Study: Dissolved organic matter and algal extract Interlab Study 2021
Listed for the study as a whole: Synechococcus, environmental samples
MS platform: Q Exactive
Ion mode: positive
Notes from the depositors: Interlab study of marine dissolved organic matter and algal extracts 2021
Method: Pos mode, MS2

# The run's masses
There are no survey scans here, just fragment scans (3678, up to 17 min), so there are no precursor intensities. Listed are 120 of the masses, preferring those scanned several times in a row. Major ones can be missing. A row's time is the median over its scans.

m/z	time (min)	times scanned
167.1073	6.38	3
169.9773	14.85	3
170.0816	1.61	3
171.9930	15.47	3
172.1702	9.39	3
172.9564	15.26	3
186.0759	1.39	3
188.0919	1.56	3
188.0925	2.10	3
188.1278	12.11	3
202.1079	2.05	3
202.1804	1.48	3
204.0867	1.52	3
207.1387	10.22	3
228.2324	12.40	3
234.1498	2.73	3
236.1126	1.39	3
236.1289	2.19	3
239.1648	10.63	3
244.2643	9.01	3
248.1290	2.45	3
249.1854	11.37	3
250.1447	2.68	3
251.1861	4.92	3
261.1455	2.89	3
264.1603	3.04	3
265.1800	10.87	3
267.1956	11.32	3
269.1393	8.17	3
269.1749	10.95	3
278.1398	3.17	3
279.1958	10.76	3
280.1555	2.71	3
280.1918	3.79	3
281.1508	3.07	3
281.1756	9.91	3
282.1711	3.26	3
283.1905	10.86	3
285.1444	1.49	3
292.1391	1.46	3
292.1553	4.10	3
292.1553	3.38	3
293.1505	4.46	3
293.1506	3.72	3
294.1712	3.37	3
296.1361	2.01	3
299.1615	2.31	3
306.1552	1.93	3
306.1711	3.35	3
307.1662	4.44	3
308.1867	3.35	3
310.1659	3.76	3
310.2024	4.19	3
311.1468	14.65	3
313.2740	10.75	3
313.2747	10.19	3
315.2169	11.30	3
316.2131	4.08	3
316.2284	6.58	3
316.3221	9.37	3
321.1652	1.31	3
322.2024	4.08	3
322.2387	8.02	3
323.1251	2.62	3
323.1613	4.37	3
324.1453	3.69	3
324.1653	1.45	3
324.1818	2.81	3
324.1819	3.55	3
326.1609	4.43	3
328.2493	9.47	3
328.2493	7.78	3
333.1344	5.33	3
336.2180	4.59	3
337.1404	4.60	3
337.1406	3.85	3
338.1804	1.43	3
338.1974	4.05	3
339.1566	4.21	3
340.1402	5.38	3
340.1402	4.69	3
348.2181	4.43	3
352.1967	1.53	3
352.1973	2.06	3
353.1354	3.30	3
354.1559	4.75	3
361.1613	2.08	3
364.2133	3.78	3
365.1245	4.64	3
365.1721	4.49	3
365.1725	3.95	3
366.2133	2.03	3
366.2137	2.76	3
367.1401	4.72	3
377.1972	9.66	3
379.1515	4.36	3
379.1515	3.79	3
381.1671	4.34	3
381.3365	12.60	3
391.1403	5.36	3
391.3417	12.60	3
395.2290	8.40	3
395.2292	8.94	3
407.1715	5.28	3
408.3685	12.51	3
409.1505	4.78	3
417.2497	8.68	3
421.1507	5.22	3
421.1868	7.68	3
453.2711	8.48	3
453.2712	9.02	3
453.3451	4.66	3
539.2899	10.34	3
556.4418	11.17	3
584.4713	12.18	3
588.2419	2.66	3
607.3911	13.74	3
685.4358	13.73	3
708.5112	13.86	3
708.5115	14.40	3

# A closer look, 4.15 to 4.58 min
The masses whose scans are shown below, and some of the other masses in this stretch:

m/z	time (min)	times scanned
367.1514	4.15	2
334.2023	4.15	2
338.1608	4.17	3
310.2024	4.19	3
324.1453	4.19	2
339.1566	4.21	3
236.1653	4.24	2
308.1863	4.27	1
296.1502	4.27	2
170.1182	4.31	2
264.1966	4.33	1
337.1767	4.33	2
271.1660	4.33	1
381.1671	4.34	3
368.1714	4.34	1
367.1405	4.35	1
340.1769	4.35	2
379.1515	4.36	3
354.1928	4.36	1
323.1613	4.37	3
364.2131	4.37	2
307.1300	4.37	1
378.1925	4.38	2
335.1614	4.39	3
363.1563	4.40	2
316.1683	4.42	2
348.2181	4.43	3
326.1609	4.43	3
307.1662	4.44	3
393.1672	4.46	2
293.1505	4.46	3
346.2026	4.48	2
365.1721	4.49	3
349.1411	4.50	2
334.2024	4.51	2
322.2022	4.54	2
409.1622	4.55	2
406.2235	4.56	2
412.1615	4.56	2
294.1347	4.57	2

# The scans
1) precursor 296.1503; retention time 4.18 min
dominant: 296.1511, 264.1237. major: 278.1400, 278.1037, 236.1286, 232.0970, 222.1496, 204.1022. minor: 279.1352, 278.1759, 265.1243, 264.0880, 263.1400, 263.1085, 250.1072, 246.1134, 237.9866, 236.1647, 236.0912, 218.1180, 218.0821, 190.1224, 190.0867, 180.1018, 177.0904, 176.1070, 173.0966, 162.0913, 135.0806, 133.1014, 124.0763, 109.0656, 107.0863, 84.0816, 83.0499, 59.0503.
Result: C15H22NO5+; most likely C15H21NO5 as [M+H]+. No structure assigned.
Peaks:
m/z 296.1511 precursor
m/z 278.1400 C15H20NO4+ (loss of H2O)
m/z 264.1237 C14H18NO4+ (loss of CH4O)
m/z 250.1072 C13H16NO4+ (loss of C2H6O)
m/z 246.1134 C14H16NO3+
m/z 236.1286 C13H18NO3+ (loss of C2H4O2)
m/z 236.0912 C12H14NO4+ (loss of C3H8O)
m/z 232.0970 C13H14NO3+
m/z 222.1496 C13H20NO2+ (loss of C2H2O3)
m/z 218.1180 C13H16NO2+ (loss of C2H6O3)
m/z 218.0821 C12H12NO3+
m/z 204.1022 C12H14NO2+ (loss of C3H8O3)
m/z 190.1224 C12H16NO+ (loss of C3H6O4)
m/z 190.0867 C11H12NO2+ (loss of C4H10O3)
m/z 180.1018 C10H14NO2+ (loss of C5H8O3)
m/z 176.1070 C11H14NO+ (loss of C4H8O4)
m/z 173.0966 C12H13O+ (loss of C3H9NO4)
m/z 162.0913 C10H12NO+ (loss of C5H10O4)
m/z 135.0806 C9H11O+ (loss of C6H11NO4)
m/z 124.0763 C7H10NO+ (loss of C8H12O4)
m/z 109.0656 C7H9O+ (loss of C8H13NO4)
m/z 107.0863 C8H11+ (loss of C7H11NO5)
m/z 84.0816 C5H10N+
m/z 83.0499 C5H7O+
m/z 59.0503 C3H7O+

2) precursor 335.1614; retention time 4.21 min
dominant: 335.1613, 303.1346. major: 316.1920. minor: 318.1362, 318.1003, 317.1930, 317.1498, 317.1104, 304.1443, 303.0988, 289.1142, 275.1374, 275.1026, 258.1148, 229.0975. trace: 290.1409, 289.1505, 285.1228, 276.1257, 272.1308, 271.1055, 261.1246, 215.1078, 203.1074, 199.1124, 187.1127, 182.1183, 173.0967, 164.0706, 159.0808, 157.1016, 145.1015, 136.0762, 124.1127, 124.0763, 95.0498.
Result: Composition C17H23N2O5+; not identified further.
Peaks:
m/z 335.1613 precursor
m/z 318.1362 C17H20NO5+ (loss of NH3)
m/z 317.1498 C17H21N2O4+ (loss of H2O)
m/z 303.1346 C16H19N2O4+ (loss of CH4O)
m/z 290.1409 C16H20NO4+ (loss of CH3NO)
m/z 285.1228 C16H17N2O3+
m/z 276.1257 C15H18NO4+ (loss of C2H5NO)
m/z 275.1026 C14H15N2O4+ (loss of C3H8O)
m/z 272.1308 C16H18NO3+ (loss of CH5NO2)
m/z 261.1246 C14H17N2O3+ (loss of C3H6O2)
m/z 258.1148 C15H16NO3+ (loss of C2H7NO2)
m/z 229.0975 C13H13N2O2+ (loss of C4H10O3)
m/z 215.1078 C14H15O2+ (loss of C3H8N2O3)
m/z 203.1074 C13H15O2+ (loss of C4H8N2O3)
m/z 199.1124 C14H15O+ (loss of C3H8N2O4)
m/z 187.1127 C13H15O+ (loss of C4H8N2O4)
m/z 182.1183 C10H16NO2+ (loss of C7H7NO3)
m/z 173.0967 C12H13O+ (loss of C5H10N2O4)
m/z 164.0706 C9H10NO2+ (loss of C8H13NO3)
m/z 159.0808 C11H11O+ (loss of C6H12N2O4)
m/z 157.1016 C12H13+ (loss of C5H10N2O5)
m/z 145.1015 C11H13+ (loss of C6H10N2O5)
m/z 136.0762 C8H10NO+ (loss of C9H13NO4)
m/z 124.1127 C8H14N+
m/z 124.0763 C7H10NO+
m/z 95.0498 C6H7O+

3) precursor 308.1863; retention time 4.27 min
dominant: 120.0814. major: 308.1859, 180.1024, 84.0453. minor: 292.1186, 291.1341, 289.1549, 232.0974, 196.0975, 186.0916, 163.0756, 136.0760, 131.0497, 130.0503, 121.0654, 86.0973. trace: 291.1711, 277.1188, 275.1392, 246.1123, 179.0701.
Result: C17H26NO4+; most likely C17H25NO4 as [M+H]+. No structure assigned.
Peaks:
m/z 308.1859 precursor
m/z 196.0975 C10H14NO3+ (loss of C7H12O)
m/z 180.1024 C10H14NO2+ (loss of C7H12O2)
m/z 163.0756 C10H11O2+ (loss of C7H15NO2)
m/z 136.0760 C8H10NO+ (loss of C9H16O3)
m/z 131.0497 C9H7O+ (loss of C8H19NO3)
m/z 130.0503 C5H8NO3+ (loss of C12H18O)
m/z 121.0654 C8H9O+ (loss of C9H17NO3)
m/z 120.0814 C8H10N+ (loss of C9H16O4)
m/z 86.0973 C5H12N+
m/z 84.0453 C4H6NO+

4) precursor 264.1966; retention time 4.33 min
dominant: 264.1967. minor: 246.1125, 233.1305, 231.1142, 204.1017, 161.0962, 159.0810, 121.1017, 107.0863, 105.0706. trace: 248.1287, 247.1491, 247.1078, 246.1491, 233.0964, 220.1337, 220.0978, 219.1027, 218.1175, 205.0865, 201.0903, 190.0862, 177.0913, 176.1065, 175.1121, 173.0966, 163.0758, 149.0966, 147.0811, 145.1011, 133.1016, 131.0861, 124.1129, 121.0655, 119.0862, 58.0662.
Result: C16H26NO2+; most likely C16H25NO2 as [M+H]+. No structure assigned.
Peaks:
m/z 264.1967 precursor
m/z 220.1337 C13H18NO2+ (loss of C3H8)
m/z 177.0913 C11H13O2+ (loss of C5H13N)
m/z 176.1065 C11H14NO+ (loss of C5H12O)
m/z 175.1121 C12H15O+ (loss of C4H11NO)
m/z 163.0758 C10H11O2+ (loss of C6H15N)
m/z 161.0962 C11H13O+ (loss of C5H13NO)
m/z 149.0966 C10H13O+ (loss of C6H13NO)
m/z 147.0811 C10H11O+ (loss of C6H15NO)
m/z 145.1011 C11H13+ (loss of C5H13NO2)
m/z 131.0861 C10H11+ (loss of C6H15NO2)
m/z 124.1129 C8H14N+ (loss of C8H12O2)
m/z 121.0655 C8H9O+ (loss of C8H17NO)
m/z 119.0862 C9H11+ (loss of C7H15NO2)
m/z 107.0863 C8H11+ (loss of C8H15NO2)
m/z 105.0706 C8H9+ (loss of C8H17NO2)
m/z 58.0662 C3H8N+

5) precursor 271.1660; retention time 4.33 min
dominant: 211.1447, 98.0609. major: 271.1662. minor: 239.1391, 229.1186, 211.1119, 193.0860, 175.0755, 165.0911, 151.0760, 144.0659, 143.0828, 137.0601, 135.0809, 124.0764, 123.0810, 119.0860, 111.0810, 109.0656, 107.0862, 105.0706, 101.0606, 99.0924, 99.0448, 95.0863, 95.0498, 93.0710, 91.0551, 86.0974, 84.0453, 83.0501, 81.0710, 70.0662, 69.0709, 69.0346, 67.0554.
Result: Best ion formula, uncertain: C13H23N2O4+. Another ion of the same compound would help confirm this.
Peaks:
m/z 271.1662 precursor
m/z 239.1391 C12H19N2O3+ (loss of CH4O)
m/z 229.1186 C10H17N2O4+ (loss of C3H6)
m/z 211.1447 C11H19N2O2+ (loss of C2H4O2)
m/z 193.0860 C11H13O3+
m/z 175.0755 C11H11O2+
m/z 165.0911 C10H13O2+ (loss of C3H10N2O2)
m/z 151.0760 C9H11O2+ (loss of C4H12N2O2)
m/z 144.0659 C6H10NO3+ (loss of C7H13NO)
m/z 143.0828 C6H11N2O2+ (loss of C7H12O2)
m/z 137.0601 C8H9O2+ (loss of C5H14N2O2)
m/z 135.0809 C9H11O+ (loss of C4H12N2O3)
m/z 124.0764 C7H10NO+ (loss of C6H13NO3)
m/z 119.0860 C9H11+ (loss of C4H12N2O4)
m/z 111.0810 C7H11O+ (loss of C6H12N2O3)
m/z 109.0656 C7H9O+ (loss of C6H14N2O3)
m/z 107.0862 C8H11+ (loss of C5H12N2O4)
m/z 105.0706 C8H9+ (loss of C5H14N2O4)
m/z 101.0606 C5H9O2+ (loss of C8H14N2O2)
m/z 99.0924 C5H11N2+ (loss of C8H12O4)
m/z 99.0448 C5H7O2+ (loss of C8H16N2O2)
m/z 98.0609 C5H8NO+ (loss of C8H15NO3)
m/z 95.0863 C7H11+ (loss of C6H12N2O4)
m/z 95.0498 C6H7O+ (loss of C7H16N2O3)
m/z 93.0710 C7H9+ (loss of C6H14N2O4)
m/z 91.0551 C7H7+ (loss of C6H16N2O4)
m/z 86.0974 C5H12N+ (loss of C8H11NO4)
m/z 84.0453 C4H6NO+ (loss of C9H17NO3)
m/z 83.0501 C5H7O+ (loss of C8H16N2O3)
m/z 81.0710 C6H9+ (loss of C7H14N2O4)
m/z 70.0662 C4H8N+
m/z 69.0709 C5H9+
m/z 69.0346 C4H5O+
m/z 67.0554 C5H7+

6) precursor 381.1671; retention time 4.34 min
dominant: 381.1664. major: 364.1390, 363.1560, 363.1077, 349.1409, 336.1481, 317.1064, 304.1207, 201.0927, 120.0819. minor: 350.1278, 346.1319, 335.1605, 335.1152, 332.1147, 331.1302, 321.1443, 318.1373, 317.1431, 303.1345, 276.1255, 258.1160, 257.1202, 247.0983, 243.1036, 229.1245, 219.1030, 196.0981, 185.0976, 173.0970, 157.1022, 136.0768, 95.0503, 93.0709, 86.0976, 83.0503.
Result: Best ion formula, uncertain: C18H25N2O7+.
Peaks:
m/z 381.1664 precursor
m/z 364.1390 C18H22NO7+ (loss of NH3)
m/z 363.1560 C18H23N2O6+ (loss of H2O)
m/z 349.1409 C17H21N2O6+ (loss of CH4O)
m/z 346.1319 C18H20NO6+ (loss of H2O + NH3)
m/z 335.1605 C17H23N2O5+ (loss of CH2O2)
m/z 335.1152 C17H19O7+ (loss of CH6N2)
m/z 332.1147 C17H18NO6+
m/z 331.1302 C17H19N2O5+
m/z 321.1443 C16H21N2O5+ (loss of C2H4O2)
m/z 304.1207 C16H18NO5+ (loss of C2H7NO2)
m/z 303.1345 C16H19N2O4+ (loss of C2H6O3)
m/z 276.1255 C15H18NO4+ (loss of C3H7NO3)
m/z 247.0983 C14H15O4+ (loss of C4H10N2O3)
m/z 243.1036 C15H15O3+ (loss of C3H10N2O4)
m/z 229.1245 C15H17O2+ (loss of C3H8N2O5)
m/z 219.1030 C13H15O3+ (loss of C5H10N2O4)
m/z 201.0927 C13H13O2+ (loss of C5H12N2O5)
m/z 196.0981 C10H14NO3+ (loss of C8H11NO4)
m/z 185.0976 C13H13O+ (loss of C5H12N2O6)
m/z 173.0970 C12H13O+
m/z 157.1022 C12H13+
m/z 136.0768 C8H10NO+
m/z 120.0819 C8H10N+
m/z 95.0503 C6H7O+
m/z 93.0709 C7H9+
m/z 86.0976 C5H12N+
m/z 83.0503 C5H7O+

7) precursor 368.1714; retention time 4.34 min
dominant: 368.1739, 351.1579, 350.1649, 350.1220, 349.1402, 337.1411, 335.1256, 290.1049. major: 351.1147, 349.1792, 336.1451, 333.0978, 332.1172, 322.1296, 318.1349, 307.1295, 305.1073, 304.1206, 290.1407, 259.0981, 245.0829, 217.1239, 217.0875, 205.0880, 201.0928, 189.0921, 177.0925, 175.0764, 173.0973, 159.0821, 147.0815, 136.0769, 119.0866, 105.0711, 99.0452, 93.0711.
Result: Best ion formula, uncertain: C18H26NO7+. Another ion of the same compound would help confirm this.
Peaks:
m/z 368.1739 precursor
m/z 336.1451 C17H22NO6+ (loss of CH4O)
m/z 322.1296 C16H20NO6+ (loss of C2H6O)
m/z 318.1349 C17H20NO5+
m/z 304.1206 C16H18NO5+
m/z 290.1407 C16H20NO4+ (loss of C2H6O3)
m/z 290.1049 C15H16NO5+
m/z 259.0981 C15H15O4+
m/z 217.1239 C14H17O2+ (loss of C4H9NO5)
m/z 217.0875 C13H13O3+ (loss of C5H13NO4)
m/z 205.0880 C12H13O3+ (loss of C6H13NO4)
m/z 201.0928 C13H13O2+ (loss of C5H13NO5)
m/z 189.0921 C12H13O2+ (loss of C6H13NO5)
m/z 177.0925 C11H13O2+ (loss of C7H13NO5)
m/z 175.0764 C11H11O2+ (loss of C7H15NO5)
m/z 173.0973 C12H13O+ (loss of C6H13NO6)
m/z 159.0821 C11H11O+
m/z 147.0815 C10H11O+
m/z 136.0769 C8H10NO+
m/z 119.0866 C9H11+
m/z 105.0711 C8H9+
m/z 99.0452 C5H7O2+
m/z 93.0711 C7H9+

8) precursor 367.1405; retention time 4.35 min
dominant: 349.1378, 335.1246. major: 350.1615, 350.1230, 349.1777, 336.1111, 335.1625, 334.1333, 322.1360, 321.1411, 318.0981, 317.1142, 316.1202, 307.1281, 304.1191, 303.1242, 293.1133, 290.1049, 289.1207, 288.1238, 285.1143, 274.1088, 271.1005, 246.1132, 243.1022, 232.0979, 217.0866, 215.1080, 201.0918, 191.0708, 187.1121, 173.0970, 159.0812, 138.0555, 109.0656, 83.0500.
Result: Precursor loses CH2O2 + H2O to 303.1242. Fragments with one fitting formula: 83.0500 C5H7O+.

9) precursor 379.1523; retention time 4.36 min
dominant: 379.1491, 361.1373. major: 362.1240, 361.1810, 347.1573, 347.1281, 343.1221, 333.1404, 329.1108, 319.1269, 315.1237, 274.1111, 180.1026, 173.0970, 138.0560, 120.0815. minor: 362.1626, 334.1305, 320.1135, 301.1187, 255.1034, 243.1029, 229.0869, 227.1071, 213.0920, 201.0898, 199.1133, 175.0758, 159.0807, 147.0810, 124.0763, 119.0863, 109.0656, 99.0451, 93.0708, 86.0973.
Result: Best ion formula, uncertain: C18H23N2O7+. The call may need more than this one scan.
Peaks:
m/z 379.1491 precursor
m/z 362.1240 C18H20NO7+ (loss of NH3)
m/z 334.1305 C17H20NO6+ (loss of CH3NO)
m/z 320.1135 C16H18NO6+ (loss of C2H5NO)
m/z 301.1187 C16H17N2O4+ (loss of C2H6O3)
m/z 255.1034 C16H15O3+ (loss of C2H8N2O4)
m/z 243.1029 C15H15O3+ (loss of C3H8N2O4)
m/z 229.0869 C14H13O3+ (loss of C4H10N2O4)
m/z 227.1071 C15H15O2+ (loss of C3H8N2O5)
m/z 213.0920 C14H13O2+ (loss of C4H10N2O5)
m/z 199.1133 C14H15O+ (loss of C4H8N2O6)
m/z 180.1026 C10H14NO2+ (loss of C8H9NO5)
m/z 175.0758 C11H11O2+
m/z 173.0970 C12H13O+
m/z 159.0807 C11H11O+
m/z 147.0810 C10H11O+
m/z 138.0560 C7H8NO2+
m/z 124.0763 C7H10NO+
m/z 120.0815 C8H10N+
m/z 119.0863 C9H11+
m/z 109.0656 C7H9O+
m/z 99.0451 C5H7O2+
m/z 93.0708 C7H9+
m/z 86.0973 C5H12N+

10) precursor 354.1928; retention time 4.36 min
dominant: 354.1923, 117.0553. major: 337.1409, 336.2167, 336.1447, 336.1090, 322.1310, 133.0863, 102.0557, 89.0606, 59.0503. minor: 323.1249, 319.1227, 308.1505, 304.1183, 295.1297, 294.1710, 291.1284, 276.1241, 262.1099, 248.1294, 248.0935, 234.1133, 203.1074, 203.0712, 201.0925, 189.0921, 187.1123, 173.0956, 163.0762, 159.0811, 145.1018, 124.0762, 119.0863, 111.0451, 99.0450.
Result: Composition C18H28NO6+; not identified further.
Peaks:
m/z 354.1923 precursor
m/z 308.1505 C16H22NO5+ (loss of C2H6O)
m/z 294.1710 C16H24NO4+ (loss of C2H4O2)
m/z 276.1241 C15H18NO4+
m/z 248.1294 C14H18NO3+ (loss of C4H10O3)
m/z 234.1133 C13H16NO3+ (loss of C5H12O3)
m/z 203.1074 C13H15O2+ (loss of C5H13NO4)
m/z 189.0921 C12H13O2+ (loss of C6H15NO4)
m/z 187.1123 C13H15O+ (loss of C5H13NO5)
m/z 163.0762 C10H11O2+ (loss of C8H17NO4)
m/z 159.0811 C11H11O+ (loss of C7H17NO5)
m/z 145.1018 C11H13+
m/z 119.0863 C9H11+
m/z 117.0553 C5H9O3+
m/z 111.0451 C6H7O2+
m/z 99.0450 C5H7O2+
m/z 89.0606 C4H9O2+
m/z 59.0503 C3H7O+

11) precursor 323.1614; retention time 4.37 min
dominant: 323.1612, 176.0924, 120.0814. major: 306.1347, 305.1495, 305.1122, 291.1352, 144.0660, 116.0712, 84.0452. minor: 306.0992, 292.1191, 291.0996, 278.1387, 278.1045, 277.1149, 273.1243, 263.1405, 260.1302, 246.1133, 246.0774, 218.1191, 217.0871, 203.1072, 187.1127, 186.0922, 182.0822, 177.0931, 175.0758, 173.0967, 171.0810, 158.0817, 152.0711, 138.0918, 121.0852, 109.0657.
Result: Tentatively COC(=O)CCC(NC(=O)C(N)Cc1ccccc1)C(=O)OC or a related isomer (C16H22N2O5, [M+H]+). Class: Carboxylic acids and derivatives.
Peaks:
m/z 323.1612 precursor
m/z 306.1347 C16H20NO5+ (loss of NH3)
m/z 305.1495 C16H21N2O4+ (loss of H2O)
m/z 292.1191 C15H18NO5+ (loss of CH5N)
m/z 291.1352 C15H19N2O4+ (loss of CH4O)
m/z 278.1387 C15H20NO4+ (loss of CH3NO)
m/z 278.1045 C14H16NO5+ (loss of C2H7N)
m/z 273.1243 C15H17N2O3+
m/z 263.1405 C14H19N2O3+ (loss of C2H4O2)
m/z 260.1302 C15H18NO3+ (loss of CH5NO2)
m/z 246.1133 C14H16NO3+ (loss of C2H7NO2)
m/z 246.0774 C13H12NO4+
m/z 218.1191 C13H16NO2+ (loss of C3H7NO3)
m/z 217.0871 C13H13O3+ (loss of C3H10N2O2)
m/z 203.1072 C13H15O2+ (loss of C3H8N2O3)
m/z 187.1127 C13H15O+ (loss of C3H8N2O4)
m/z 186.0922 C12H12NO+ (loss of C4H11NO4)
m/z 182.0822 C9H12NO3+ (loss of C7H11NO2)
m/z 176.0924 C7H14NO4+ (loss of C9H9NO)
m/z 175.0758 C11H11O2+ (loss of C5H12N2O3)
m/z 173.0967 C12H13O+ (loss of C4H10N2O4)
m/z 171.0810 C12H11O+ (loss of C4H12N2O4)
m/z 158.0817 C7H12NO3+ (loss of C9H11NO2)
m/z 152.0711 C8H10NO2+ (loss of C8H13NO3)
m/z 144.0660 C6H10NO3+ (loss of C10H13NO2)
m/z 138.0918 C8H12NO+ (loss of C8H11NO4)
m/z 120.0814 C8H10N+
m/z 116.0712 C5H10NO2+
m/z 109.0657 C7H9O+
m/z 84.0452 C4H6NO+

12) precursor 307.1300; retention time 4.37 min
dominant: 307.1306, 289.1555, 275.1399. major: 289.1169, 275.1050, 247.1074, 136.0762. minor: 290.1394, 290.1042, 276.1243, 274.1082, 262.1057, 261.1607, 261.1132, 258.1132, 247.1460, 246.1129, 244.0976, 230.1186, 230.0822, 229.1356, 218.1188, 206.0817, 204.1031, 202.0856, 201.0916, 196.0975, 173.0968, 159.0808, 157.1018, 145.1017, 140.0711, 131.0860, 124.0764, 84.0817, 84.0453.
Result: Best ion formula, uncertain: C15H19N2O5+. This scan alone may not settle the call.

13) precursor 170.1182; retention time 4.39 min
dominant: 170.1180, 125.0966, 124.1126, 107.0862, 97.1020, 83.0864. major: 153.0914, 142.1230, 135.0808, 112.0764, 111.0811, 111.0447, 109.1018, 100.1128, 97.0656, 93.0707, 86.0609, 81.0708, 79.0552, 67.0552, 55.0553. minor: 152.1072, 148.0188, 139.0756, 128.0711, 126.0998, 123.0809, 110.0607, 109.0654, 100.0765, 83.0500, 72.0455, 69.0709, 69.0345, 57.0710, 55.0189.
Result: Composition C9H16NO2+; not identified further.
Peaks:
m/z 170.1180 precursor
m/z 153.0914 C9H13O2+ (loss of NH3)
m/z 152.1072 C9H14NO+ (loss of H2O)
m/z 142.1230 C8H16NO+ (loss of CO)
m/z 139.0756 C8H11O2+ (loss of CH5N)
m/z 135.0808 C9H11O+ (loss of H2O + NH3)
m/z 128.0711 C6H10NO2+ (loss of C3H6)
m/z 125.0966 C8H13O+ (loss of CH3NO)
m/z 124.1126 C8H14N+ (loss of CH2O2)
m/z 112.0764 C6H10NO+ (loss of C3H6O)
m/z 111.0811 C7H11O+ (loss of C2H5NO)
m/z 111.0447 C6H7O2+ (loss of C3H9N)
m/z 110.0607 C6H8NO+ (loss of C3H8O)
m/z 109.1018 C8H13+ (loss of CH3NO2)
m/z 109.0654 C7H9O+ (loss of C2H7NO)
m/z 107.0862 C8H11+ (loss of CH5NO2)
m/z 100.1128 C6H14N+ (loss of C3H2O2)
m/z 100.0765 C5H10NO+ (loss of C4H6O)
m/z 97.1020 C7H13+ (loss of C2H3NO2)
m/z 97.0656 C6H9O+ (loss of C3H7NO)
m/z 93.0707 C7H9+ (loss of C2H7NO2)
m/z 86.0609 C4H8NO+ (loss of C5H8O)
m/z 83.0864 C6H11+ (loss of C3H5NO2)
m/z 83.0500 C5H7O+ (loss of C4H9NO)
m/z 81.0708 C6H9+ (loss of C3H7NO2)
m/z 79.0552 C6H7+ (loss of C3H9NO2)
m/z 72.0455 C3H6NO+ (loss of C6H10O)
m/z 69.0709 C5H9+ (loss of C4H7NO2)
m/z 69.0345 C4H5O+ (loss of C5H11NO)
m/z 67.0552 C5H7+ (loss of C4H9NO2)
m/z 57.0710 C4H9+ (loss of C5H7NO2)
m/z 55.0553 C4H7+ (loss of C5H9NO2)
m/z 55.0189 C3H3O+ (loss of C6H13NO)

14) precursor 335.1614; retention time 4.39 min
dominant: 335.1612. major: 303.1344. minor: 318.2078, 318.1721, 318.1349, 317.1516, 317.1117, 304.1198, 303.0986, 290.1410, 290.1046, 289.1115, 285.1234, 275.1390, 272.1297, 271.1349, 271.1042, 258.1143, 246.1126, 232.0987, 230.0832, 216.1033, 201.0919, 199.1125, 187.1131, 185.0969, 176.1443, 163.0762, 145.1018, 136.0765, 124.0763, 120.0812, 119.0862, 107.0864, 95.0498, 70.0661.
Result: C17H23N2O5+; most likely C17H22N2O5 as [M+H]+. No structure assigned.
Peaks:
m/z 335.1612 precursor
m/z 318.1349 C17H20NO5+ (loss of NH3)
m/z 317.1516 C17H21N2O4+ (loss of H2O)
m/z 304.1198 C16H18NO5+ (loss of CH5N)
m/z 303.1344 C16H19N2O4+ (loss of CH4O)
m/z 290.1410 C16H20NO4+ (loss of CH3NO)
m/z 290.1046 C15H16NO5+ (loss of C2H7N)
m/z 285.1234 C16H17N2O3+
m/z 275.1390 C15H19N2O3+ (loss of C2H4O2)
m/z 272.1297 C16H18NO3+ (loss of CH5NO2)
m/z 258.1143 C15H16NO3+ (loss of C2H7NO2)
m/z 246.1126 C14H16NO3+ (loss of C3H7NO2)
m/z 232.0987 C13H14NO3+ (loss of C4H9NO2)
m/z 230.0832 C13H12NO3+ (loss of C4H11NO2)
m/z 216.1033 C13H14NO2+ (loss of C4H9NO3)
m/z 201.0919 C13H13O2+ (loss of C4H10N2O3)
m/z 199.1125 C14H15O+ (loss of C3H8N2O4)
m/z 187.1131 C13H15O+ (loss of C4H8N2O4)
m/z 185.0969 C13H13O+ (loss of C4H10N2O4)
m/z 176.1443 C12H18N+ (loss of C5H5NO5)
m/z 163.0762 C10H11O2+ (loss of C7H12N2O3)
m/z 145.1018 C11H13+ (loss of C6H10N2O5)
m/z 136.0765 C8H10NO+ (loss of C9H13NO4)
m/z 124.0763 C7H10NO+
m/z 120.0812 C8H10N+
m/z 119.0862 C9H11+
m/z 107.0864 C8H11+
m/z 95.0498 C6H7O+
m/z 70.0661 C4H8N+

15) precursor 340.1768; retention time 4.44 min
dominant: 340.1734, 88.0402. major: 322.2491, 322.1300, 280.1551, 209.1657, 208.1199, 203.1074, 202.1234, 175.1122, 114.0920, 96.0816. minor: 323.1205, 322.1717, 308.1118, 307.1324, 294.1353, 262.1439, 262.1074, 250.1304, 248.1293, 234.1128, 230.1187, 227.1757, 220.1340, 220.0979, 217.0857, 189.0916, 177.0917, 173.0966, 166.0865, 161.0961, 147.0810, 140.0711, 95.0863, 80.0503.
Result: Precursor loses C2H6O to 294.1353, C2H4O2 to 280.1551. Fragments with one fitting formula: 96.0816 C6H10N+, 95.0863 C7H11+, 88.0402 C3H6NO2+, 80.0503 C5H6N+.

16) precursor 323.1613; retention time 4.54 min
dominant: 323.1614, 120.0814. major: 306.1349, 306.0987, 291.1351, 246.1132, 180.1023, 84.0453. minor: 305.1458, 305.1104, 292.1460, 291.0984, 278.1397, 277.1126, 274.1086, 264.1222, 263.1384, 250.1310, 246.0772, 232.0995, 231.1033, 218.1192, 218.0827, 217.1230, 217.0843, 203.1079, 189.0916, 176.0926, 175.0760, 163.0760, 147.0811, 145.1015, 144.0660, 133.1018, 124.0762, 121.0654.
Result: Best ion formula, uncertain: C16H23N2O5+. This scan alone may not settle the call.
Peaks:
m/z 323.1614 precursor
m/z 306.1349 C16H20NO5+ (loss of NH3)
m/z 291.1351 C15H19N2O4+ (loss of CH4O)
m/z 278.1397 C15H20NO4+ (loss of CH3NO)
m/z 274.1086 C15H16NO4+
m/z 263.1384 C14H19N2O3+ (loss of C2H4O2)
m/z 246.1132 C14H16NO3+ (loss of C2H7NO2)
m/z 246.0772 C13H12NO4+
m/z 231.1033 C14H15O3+ (loss of C2H8N2O2)
m/z 218.1192 C13H16NO2+ (loss of C3H7NO3)
m/z 218.0827 C12H12NO3+ (loss of C4H11NO2)
m/z 217.1230 C14H17O2+ (loss of C2H6N2O3)
m/z 217.0843 C8H13N2O5+ (loss of C8H10)
m/z 203.1079 C13H15O2+ (loss of C3H8N2O3)
m/z 189.0916 C12H13O2+ (loss of C4H10N2O3)
m/z 180.1023 C10H14NO2+ (loss of C6H9NO3)
m/z 176.0926 C7H14NO4+ (loss of C9H9NO)
m/z 175.0760 C11H11O2+ (loss of C5H12N2O3)
m/z 163.0760 C10H11O2+ (loss of C6H12N2O3)
m/z 147.0811 C10H11O+ (loss of C6H12N2O4)
m/z 145.1015 C11H13+ (loss of C5H10N2O5)
m/z 144.0660 C6H10NO3+ (loss of C10H13NO2)
m/z 124.0762 C7H10NO+ (loss of C9H13NO4)
m/z 121.0654 C8H9O+
m/z 120.0814 C8H10N+
m/z 84.0453 C4H6NO+

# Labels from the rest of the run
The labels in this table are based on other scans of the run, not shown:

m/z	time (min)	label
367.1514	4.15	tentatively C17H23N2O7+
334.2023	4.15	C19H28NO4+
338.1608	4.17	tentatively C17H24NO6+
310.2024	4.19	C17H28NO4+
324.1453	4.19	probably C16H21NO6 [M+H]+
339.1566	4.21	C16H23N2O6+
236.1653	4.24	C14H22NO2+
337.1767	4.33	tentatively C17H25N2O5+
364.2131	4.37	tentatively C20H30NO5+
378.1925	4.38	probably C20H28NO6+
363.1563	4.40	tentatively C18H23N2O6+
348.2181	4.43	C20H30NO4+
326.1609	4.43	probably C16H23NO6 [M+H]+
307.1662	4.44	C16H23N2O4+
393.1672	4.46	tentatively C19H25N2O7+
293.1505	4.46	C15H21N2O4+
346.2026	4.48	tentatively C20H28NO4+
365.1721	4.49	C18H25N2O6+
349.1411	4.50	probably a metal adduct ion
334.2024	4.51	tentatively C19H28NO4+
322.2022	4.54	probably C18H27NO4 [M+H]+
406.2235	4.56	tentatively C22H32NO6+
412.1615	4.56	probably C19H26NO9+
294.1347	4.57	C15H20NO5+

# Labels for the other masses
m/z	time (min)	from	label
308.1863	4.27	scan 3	probably C17H25NO4 [M+H]+
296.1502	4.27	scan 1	probably C15H21NO5 [M+H]+
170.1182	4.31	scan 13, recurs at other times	C9H16NO2+ (perhaps background, or a peak's tail)
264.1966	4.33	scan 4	probably C16H25NO2 [M+H]+
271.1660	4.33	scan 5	tentatively C13H23N2O4+
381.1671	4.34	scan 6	tentatively C18H25N2O7+
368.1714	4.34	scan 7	tentatively C18H26NO7+
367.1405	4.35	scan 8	not assigned
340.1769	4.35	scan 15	not assigned
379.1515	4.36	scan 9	tentatively C18H23N2O7+
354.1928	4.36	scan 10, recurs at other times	C18H28NO6+ (perhaps background, or a peak's tail)
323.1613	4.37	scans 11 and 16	tentatively COC(=O)CCC(NC(=O)C(N)Cc1ccccc1)C(=O)OC or an isomer, C16H22N2O5 [M+H]+
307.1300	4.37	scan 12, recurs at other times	tentatively C15H19N2O5+ (perhaps background, or a peak's tail)
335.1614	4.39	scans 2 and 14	probably C17H22N2O5 [M+H]+
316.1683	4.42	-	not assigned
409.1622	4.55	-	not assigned